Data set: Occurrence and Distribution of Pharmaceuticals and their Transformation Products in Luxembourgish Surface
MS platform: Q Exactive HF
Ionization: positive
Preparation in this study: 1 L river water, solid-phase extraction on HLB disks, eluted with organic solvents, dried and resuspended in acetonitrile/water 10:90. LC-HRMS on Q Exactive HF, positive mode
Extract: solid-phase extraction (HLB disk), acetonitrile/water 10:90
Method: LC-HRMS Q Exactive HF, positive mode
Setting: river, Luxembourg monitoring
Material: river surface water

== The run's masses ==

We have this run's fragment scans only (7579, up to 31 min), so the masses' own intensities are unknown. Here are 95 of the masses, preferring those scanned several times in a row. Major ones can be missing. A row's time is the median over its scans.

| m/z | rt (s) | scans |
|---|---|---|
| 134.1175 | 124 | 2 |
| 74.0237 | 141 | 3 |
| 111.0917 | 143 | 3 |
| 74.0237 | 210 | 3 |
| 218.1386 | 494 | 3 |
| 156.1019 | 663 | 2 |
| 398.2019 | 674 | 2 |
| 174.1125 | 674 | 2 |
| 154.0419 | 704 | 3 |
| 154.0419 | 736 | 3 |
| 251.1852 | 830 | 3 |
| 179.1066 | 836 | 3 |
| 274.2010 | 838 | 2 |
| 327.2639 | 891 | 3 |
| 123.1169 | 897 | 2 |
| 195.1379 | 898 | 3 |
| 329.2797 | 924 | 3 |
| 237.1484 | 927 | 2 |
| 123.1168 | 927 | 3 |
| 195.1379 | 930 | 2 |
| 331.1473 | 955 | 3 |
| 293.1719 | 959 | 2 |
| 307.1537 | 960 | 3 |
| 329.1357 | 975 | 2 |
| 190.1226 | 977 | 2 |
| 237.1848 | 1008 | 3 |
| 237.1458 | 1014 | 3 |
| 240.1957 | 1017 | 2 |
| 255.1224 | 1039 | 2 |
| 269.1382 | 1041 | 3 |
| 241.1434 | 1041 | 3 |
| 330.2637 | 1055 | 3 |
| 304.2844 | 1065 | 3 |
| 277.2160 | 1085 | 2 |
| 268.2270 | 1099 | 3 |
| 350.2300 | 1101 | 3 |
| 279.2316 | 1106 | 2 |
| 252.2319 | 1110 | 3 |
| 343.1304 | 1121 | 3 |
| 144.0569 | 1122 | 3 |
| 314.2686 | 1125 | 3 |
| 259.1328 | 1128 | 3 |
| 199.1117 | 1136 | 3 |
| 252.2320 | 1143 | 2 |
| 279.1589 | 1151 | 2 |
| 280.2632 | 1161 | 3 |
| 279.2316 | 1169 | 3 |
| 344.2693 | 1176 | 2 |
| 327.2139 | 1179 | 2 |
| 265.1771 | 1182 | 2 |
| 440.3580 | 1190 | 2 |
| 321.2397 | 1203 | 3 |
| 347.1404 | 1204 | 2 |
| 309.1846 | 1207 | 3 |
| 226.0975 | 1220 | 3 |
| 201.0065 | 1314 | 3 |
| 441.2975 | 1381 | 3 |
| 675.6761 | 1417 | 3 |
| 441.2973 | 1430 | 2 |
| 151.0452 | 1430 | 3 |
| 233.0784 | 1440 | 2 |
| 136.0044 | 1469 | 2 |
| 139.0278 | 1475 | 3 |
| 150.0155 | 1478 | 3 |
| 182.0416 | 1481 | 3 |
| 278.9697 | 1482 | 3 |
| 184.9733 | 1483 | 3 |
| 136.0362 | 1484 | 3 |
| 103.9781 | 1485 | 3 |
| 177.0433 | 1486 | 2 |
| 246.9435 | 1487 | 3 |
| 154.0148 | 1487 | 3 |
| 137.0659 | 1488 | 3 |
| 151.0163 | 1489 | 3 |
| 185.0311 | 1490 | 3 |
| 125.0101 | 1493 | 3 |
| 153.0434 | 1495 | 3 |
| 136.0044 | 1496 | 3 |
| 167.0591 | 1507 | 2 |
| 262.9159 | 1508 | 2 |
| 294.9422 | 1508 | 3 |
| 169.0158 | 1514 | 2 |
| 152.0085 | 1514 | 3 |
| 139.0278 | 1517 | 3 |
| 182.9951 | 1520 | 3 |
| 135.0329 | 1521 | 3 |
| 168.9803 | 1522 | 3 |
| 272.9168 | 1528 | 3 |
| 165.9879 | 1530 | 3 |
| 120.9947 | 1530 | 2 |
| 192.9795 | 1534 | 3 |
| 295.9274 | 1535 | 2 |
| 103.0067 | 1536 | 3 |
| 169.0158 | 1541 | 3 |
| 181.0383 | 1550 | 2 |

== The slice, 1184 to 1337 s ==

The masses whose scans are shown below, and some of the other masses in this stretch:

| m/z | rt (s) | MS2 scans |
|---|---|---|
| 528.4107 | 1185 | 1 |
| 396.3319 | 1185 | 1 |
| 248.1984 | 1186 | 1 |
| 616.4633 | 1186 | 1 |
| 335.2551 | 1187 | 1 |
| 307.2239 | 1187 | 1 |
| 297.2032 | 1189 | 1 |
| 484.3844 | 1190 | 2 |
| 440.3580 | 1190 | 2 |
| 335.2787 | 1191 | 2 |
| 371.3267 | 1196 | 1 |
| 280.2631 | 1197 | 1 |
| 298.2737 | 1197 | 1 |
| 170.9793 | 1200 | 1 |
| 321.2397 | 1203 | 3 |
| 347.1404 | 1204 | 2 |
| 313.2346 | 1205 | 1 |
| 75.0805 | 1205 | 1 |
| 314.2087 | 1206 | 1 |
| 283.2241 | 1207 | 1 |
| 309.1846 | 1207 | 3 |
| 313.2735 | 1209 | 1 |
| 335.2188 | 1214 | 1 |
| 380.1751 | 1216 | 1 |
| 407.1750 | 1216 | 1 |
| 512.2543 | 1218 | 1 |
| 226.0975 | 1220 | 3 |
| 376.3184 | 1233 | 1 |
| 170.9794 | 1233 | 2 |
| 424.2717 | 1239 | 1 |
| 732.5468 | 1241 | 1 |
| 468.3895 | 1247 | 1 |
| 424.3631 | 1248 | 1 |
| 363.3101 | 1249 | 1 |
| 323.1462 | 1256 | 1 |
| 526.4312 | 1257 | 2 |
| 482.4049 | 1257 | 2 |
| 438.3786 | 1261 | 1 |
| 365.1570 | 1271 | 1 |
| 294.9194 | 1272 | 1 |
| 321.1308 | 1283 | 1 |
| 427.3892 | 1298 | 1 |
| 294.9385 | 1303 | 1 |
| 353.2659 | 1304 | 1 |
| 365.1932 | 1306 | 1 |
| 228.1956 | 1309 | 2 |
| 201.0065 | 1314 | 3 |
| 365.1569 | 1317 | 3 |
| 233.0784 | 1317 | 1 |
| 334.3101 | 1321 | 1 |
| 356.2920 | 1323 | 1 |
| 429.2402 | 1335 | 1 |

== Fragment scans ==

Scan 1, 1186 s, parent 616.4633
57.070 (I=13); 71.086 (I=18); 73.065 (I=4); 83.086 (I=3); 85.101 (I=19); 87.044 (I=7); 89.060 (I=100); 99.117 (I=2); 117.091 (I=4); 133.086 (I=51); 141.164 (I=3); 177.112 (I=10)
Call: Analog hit: Polidocanol | CCCCCCCCCCCCOCCOCCOCCOCCOCCOCCOCCOCCOCCO | [M+NH4]+ | delta +15.9949 | +O. That gives C30H62O11 ([M+NH4]+). Suggests an extra oxygen (hydroxylated or oxidized form). The formula is firmer than the structure.
Annotated peaks:
- 57.070: C4H9+
- 71.086: C5H11+
- 73.065: C4H9O+
- 83.086: C6H11+
- 85.101: C6H13+
- 87.044: C4H7O2+
- 89.060: C4H9O2+
- 99.117: C7H15+
- 117.091: C6H13O2+
- 133.086: C6H13O3+
- 177.112: C8H17O4+

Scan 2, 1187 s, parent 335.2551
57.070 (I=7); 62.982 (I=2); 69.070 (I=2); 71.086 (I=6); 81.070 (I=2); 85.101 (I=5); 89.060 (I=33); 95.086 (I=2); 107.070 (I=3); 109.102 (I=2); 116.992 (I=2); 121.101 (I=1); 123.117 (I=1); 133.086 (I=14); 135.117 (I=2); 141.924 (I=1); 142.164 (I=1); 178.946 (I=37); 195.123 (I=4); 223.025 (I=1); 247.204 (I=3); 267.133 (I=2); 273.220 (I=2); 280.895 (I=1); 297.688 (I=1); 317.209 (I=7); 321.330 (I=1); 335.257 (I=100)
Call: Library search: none. Formula: undetermined. Small ions: 135.117 C10H15+, 133.086 C6H13O3+, 107.070 C4H11O3+, 89.060 C4H9O2+, 85.101 C6H13+, 71.086 C5H11+, 57.070 C4H9+. Often a marker: 133.086 (polyethylene glycol unit), 89.060 (polyethylene glycol unit); isomers are possible.

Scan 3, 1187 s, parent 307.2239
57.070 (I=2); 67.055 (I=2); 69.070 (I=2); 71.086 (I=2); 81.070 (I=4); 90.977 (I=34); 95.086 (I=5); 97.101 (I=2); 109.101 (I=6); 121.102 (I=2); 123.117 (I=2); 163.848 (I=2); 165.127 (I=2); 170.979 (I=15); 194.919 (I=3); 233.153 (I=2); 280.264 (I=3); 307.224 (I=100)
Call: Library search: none. Formula: undetermined. Small ions: 123.117 C9H15+, 109.101 C8H13+, 97.101 C7H13+, 95.086 C7H11+, 81.070 C6H9+, 71.086 C5H11+, 69.070 C5H9+, 67.055 C5H7+.

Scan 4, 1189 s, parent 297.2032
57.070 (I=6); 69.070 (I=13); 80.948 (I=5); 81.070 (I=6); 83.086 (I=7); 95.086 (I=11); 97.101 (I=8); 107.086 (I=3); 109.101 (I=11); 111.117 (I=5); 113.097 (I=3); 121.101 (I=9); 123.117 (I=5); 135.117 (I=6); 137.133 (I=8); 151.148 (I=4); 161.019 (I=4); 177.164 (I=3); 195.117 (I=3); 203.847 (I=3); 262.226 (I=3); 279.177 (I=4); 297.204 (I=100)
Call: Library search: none. Formula: undetermined. Small ions: 113.097 C7H13O+, 111.117 C8H15+, 97.101 C7H13+, 95.086 C7H11+, 83.086 C6H11+, 81.070 C6H9+, 69.070 C5H9+, 57.070 C4H9+.

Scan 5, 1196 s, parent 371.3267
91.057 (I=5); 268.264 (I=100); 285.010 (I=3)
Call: The ion is C21H43N2O3+.
Annotated peaks:
- 268.264: C17H34NO+

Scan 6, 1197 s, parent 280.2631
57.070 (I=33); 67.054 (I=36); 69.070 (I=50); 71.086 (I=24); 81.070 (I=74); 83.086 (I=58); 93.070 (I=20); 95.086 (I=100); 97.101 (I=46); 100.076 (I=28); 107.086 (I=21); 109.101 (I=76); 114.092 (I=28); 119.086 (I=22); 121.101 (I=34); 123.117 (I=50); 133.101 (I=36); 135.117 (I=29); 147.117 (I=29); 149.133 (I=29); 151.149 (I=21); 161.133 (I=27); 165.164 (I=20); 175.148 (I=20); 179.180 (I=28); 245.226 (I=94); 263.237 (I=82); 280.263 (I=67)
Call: Probably FA 18:2 amide, C18H33NO, as [M+H]+.
Annotated peaks:
- 57.070: C4H9+
- 67.054: C5H7+
- 69.070: C5H9+
- 71.086: C5H11+
- 81.070: C6H9+
- 83.086: C6H11+
- 93.070: C7H9+
- 95.086: C7H11+
- 97.101: C7H13+
- 100.076: C5H10NO+
- 107.086: C8H11+
- 109.101: C8H13+
- 114.092: C6H12NO+
- 119.086: C9H11+
- 121.101: C9H13+
- 123.117: C9H15+
- 133.101: C10H13+
- 135.117: C10H15+
- 147.117: C11H15+
- 149.133: C11H17+
- 151.149: C11H19+
- 165.164: C12H21+
- 179.180: C13H23+
- 245.226: C18H29+ (loss of H2O + NH3)
- 263.237: C18H31O+ (loss of NH3)
- 280.263: C18H34NO+ (precursor)

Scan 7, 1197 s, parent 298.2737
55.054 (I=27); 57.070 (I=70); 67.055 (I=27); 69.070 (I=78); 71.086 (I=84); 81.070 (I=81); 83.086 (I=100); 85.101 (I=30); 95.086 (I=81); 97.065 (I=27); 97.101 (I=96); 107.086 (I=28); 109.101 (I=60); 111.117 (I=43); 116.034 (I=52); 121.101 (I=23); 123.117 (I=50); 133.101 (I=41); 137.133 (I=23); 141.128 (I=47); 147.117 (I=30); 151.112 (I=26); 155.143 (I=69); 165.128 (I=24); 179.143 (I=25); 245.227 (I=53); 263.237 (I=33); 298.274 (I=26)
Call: The ion is C18H36NO2+. Likely class: Fatty Acyls.
Annotated peaks:
- 55.054: C4H7+
- 57.070: C4H9+
- 67.055: C5H7+
- 69.070: C5H9+
- 71.086: C5H11+
- 81.070: C6H9+
- 83.086: C6H11+
- 85.101: C6H13+
- 95.086: C7H11+
- 97.065: C6H9O+
- 97.101: C7H13+
- 107.086: C8H11+
- 109.101: C8H13+
- 111.117: C8H15+
- 121.101: C9H13+
- 123.117: C9H15+
- 133.101: C10H13+
- 137.133: C10H17+
- 141.128: C9H17O+
- 147.117: C11H15+
- 151.112: C10H15O+
- 155.143: C10H19O+
- 245.227: C18H29+ (loss of 2 H2O + NH3)
- 263.237: C18H31O+ (loss of H2O + NH3)
- 298.274: C18H36NO2+ (precursor)

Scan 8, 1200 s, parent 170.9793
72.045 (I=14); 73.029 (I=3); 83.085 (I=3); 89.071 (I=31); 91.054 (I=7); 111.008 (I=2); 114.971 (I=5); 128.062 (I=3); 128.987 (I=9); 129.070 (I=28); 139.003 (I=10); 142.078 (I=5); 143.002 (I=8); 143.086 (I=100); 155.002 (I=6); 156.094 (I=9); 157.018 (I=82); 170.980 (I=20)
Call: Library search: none. Formula: undetermined.

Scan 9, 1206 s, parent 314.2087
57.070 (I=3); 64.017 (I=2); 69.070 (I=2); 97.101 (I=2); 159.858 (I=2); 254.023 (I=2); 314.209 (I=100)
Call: Best ion formula, uncertain: C18H29NNaO2+. Another ion of the same compound would help confirm this.
Annotated peaks:
- 57.070: C4H9+
- 69.070: C5H9+
- 97.101: C7H13+
- 314.209: C18H29NNaO2+ (precursor)

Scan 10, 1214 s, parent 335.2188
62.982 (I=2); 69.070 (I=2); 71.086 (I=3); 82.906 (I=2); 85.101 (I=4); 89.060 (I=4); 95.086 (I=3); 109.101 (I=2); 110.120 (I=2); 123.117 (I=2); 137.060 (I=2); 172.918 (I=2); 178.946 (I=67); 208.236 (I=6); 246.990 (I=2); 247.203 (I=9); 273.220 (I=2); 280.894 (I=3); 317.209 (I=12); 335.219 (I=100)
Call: Likely formula C18H32O4 ([M+Na]+, ion C18H32NaO4+).

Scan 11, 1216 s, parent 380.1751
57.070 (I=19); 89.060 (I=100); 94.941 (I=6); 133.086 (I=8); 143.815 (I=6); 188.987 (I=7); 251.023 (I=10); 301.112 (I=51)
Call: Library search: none. Formula: undetermined. Small ions: 133.086 C6H13O3+, 89.060 C4H9O2+, 57.070 C4H9+. Often a marker: 89.060 (polyethylene glycol unit); isomers are possible.

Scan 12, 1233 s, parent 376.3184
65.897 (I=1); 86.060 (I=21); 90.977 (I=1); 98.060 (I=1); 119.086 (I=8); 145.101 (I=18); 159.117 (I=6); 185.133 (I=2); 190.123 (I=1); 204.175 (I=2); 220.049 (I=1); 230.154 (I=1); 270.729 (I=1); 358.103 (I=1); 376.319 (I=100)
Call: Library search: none. Formula: undetermined. Small ions: 159.117 C12H15+, 145.101 C11H13+, 119.086 C9H11+, 86.060 C4H8NO+.

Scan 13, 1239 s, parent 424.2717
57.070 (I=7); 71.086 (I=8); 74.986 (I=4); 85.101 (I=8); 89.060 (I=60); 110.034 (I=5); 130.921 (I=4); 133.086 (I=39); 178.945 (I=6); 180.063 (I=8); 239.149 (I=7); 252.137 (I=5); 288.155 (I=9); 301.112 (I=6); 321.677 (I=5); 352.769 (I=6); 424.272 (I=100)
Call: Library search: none. Formula: undetermined. Small ions: 133.086 C6H13O3+, 89.060 C4H9O2+, 85.101 C6H13+, 71.086 C5H11+, 57.070 C4H9+. Often a marker: 133.086 (polyethylene glycol unit), 89.060 (polyethylene glycol unit); isomers are possible.

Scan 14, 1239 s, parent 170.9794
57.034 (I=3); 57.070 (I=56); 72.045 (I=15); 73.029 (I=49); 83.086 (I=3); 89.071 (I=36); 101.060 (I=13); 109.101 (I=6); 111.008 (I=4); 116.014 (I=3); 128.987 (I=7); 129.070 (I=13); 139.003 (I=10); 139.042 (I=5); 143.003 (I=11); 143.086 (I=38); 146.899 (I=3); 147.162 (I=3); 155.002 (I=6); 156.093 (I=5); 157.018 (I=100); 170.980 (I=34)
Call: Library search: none. Formula: undetermined.

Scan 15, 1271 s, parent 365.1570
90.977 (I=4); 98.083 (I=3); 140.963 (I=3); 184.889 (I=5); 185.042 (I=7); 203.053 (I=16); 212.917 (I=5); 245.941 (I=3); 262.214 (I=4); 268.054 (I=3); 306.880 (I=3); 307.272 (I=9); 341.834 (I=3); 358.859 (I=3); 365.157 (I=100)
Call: Best ion formula, uncertain: C17H26NaO7+.

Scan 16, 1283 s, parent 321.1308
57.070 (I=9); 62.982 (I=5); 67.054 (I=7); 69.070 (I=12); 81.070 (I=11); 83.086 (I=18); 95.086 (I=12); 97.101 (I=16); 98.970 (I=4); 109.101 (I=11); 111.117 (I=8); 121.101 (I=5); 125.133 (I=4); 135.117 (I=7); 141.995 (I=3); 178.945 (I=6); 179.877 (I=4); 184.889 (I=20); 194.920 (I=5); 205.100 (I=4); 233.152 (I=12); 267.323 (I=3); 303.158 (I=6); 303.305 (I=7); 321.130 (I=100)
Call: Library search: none. Formula: undetermined. Small ions: 135.117 C10H15+, 125.133 C9H17+, 121.101 C9H13+, 111.117 C8H15+, 109.101 C8H13+, 97.101 C7H13+, 95.086 C7H11+, 83.086 C6H11+, 81.070 C6H9+, 69.070 C5H9+, 67.054 C5H7+, 57.070 C4H9+.

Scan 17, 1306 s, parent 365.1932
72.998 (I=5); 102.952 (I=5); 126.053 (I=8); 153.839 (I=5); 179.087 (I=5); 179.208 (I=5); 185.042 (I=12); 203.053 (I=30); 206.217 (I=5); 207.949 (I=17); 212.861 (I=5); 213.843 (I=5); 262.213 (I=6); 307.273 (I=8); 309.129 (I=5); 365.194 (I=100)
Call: Best ion formula, uncertain: C18H30NaO6+. This scan alone may not settle the call.

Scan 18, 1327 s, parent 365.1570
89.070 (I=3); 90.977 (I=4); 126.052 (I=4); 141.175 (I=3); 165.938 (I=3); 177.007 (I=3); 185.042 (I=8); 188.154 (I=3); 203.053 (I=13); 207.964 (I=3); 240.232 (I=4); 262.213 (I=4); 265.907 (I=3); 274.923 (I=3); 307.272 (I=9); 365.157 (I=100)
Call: The ion is C17H26NaO7+. This scan alone may not settle the call.

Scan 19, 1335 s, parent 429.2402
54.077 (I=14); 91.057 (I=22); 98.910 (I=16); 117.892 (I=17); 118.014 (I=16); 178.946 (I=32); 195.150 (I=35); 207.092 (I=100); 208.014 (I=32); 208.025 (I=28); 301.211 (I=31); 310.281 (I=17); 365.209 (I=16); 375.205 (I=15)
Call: Best ion formula, uncertain: C25H29N6O+.

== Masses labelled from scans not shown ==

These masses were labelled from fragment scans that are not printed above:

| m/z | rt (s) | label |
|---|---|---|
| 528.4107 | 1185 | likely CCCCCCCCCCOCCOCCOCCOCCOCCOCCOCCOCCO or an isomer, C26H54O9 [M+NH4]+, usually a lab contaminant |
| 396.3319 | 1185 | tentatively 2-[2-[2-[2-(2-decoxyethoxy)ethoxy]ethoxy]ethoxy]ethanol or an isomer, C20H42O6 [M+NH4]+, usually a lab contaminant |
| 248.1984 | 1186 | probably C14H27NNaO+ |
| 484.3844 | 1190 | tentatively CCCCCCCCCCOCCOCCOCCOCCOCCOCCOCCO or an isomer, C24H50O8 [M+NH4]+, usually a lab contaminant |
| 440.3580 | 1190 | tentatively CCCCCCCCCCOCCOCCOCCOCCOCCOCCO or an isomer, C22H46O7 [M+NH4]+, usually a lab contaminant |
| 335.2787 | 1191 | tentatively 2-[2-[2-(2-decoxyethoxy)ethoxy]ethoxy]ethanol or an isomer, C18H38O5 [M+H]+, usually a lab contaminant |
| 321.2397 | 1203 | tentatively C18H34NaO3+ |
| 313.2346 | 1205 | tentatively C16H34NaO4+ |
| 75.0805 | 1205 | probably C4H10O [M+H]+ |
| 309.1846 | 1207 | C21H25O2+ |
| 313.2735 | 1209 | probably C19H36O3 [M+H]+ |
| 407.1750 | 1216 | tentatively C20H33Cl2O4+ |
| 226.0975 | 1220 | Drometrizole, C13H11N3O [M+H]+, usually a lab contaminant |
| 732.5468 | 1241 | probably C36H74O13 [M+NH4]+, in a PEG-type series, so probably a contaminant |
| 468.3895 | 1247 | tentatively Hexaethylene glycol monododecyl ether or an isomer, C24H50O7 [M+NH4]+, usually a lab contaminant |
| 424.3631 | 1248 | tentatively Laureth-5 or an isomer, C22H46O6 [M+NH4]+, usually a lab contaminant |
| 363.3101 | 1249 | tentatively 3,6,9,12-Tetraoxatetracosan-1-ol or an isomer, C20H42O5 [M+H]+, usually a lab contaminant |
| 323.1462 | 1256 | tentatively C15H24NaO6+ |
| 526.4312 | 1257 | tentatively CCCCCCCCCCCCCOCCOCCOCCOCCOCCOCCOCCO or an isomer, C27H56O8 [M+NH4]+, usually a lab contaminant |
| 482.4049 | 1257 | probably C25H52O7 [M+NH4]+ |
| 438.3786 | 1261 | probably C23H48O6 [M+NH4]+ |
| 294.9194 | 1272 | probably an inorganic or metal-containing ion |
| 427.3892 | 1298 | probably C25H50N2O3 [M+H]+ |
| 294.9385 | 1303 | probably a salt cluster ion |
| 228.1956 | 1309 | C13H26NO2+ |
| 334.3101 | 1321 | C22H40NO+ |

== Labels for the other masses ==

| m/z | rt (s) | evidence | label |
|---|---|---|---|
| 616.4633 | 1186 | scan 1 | probably C30H62O11 [M+NH4]+, in a PEG-type series, so probably a contaminant |
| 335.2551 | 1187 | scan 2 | unassigned |
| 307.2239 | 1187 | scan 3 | unassigned |
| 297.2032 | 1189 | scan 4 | unassigned |
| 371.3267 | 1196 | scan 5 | C21H43N2O3+ |
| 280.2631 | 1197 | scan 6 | likely FA 18:2 amide, C18H33NO [M+H]+ |
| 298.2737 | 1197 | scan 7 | C18H36NO2+ |
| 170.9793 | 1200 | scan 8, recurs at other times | unassigned (perhaps background, or a peak's tail) |
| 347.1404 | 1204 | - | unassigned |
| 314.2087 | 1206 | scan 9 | tentatively C18H29NNaO2+ |
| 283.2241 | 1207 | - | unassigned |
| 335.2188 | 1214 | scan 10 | probably C18H32O4 [M+Na]+ |
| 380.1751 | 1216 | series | likely an ethoxylated polymer, in a series 44.026 Da apart in neutral mass |
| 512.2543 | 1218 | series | likely an ethoxylated polymer, in a series 44.026 Da apart in neutral mass |
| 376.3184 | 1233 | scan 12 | unassigned |
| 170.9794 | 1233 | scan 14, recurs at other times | unassigned (perhaps background, or a peak's tail) |
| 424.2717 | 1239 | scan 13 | unassigned |
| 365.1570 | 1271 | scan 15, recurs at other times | tentatively C17H26NaO7+ (perhaps background, or a peak's tail) |
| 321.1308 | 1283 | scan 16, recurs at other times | unassigned (perhaps background, or a peak's tail) |
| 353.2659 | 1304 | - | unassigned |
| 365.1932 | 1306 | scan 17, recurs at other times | tentatively C18H30NaO6+ (perhaps background, or a peak's tail) |
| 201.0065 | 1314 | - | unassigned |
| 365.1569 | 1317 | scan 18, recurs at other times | probably C17H26NaO7+ (perhaps background, or a peak's tail) |
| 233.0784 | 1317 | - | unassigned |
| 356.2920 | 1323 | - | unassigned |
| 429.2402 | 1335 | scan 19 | tentatively C25H29N6O+ |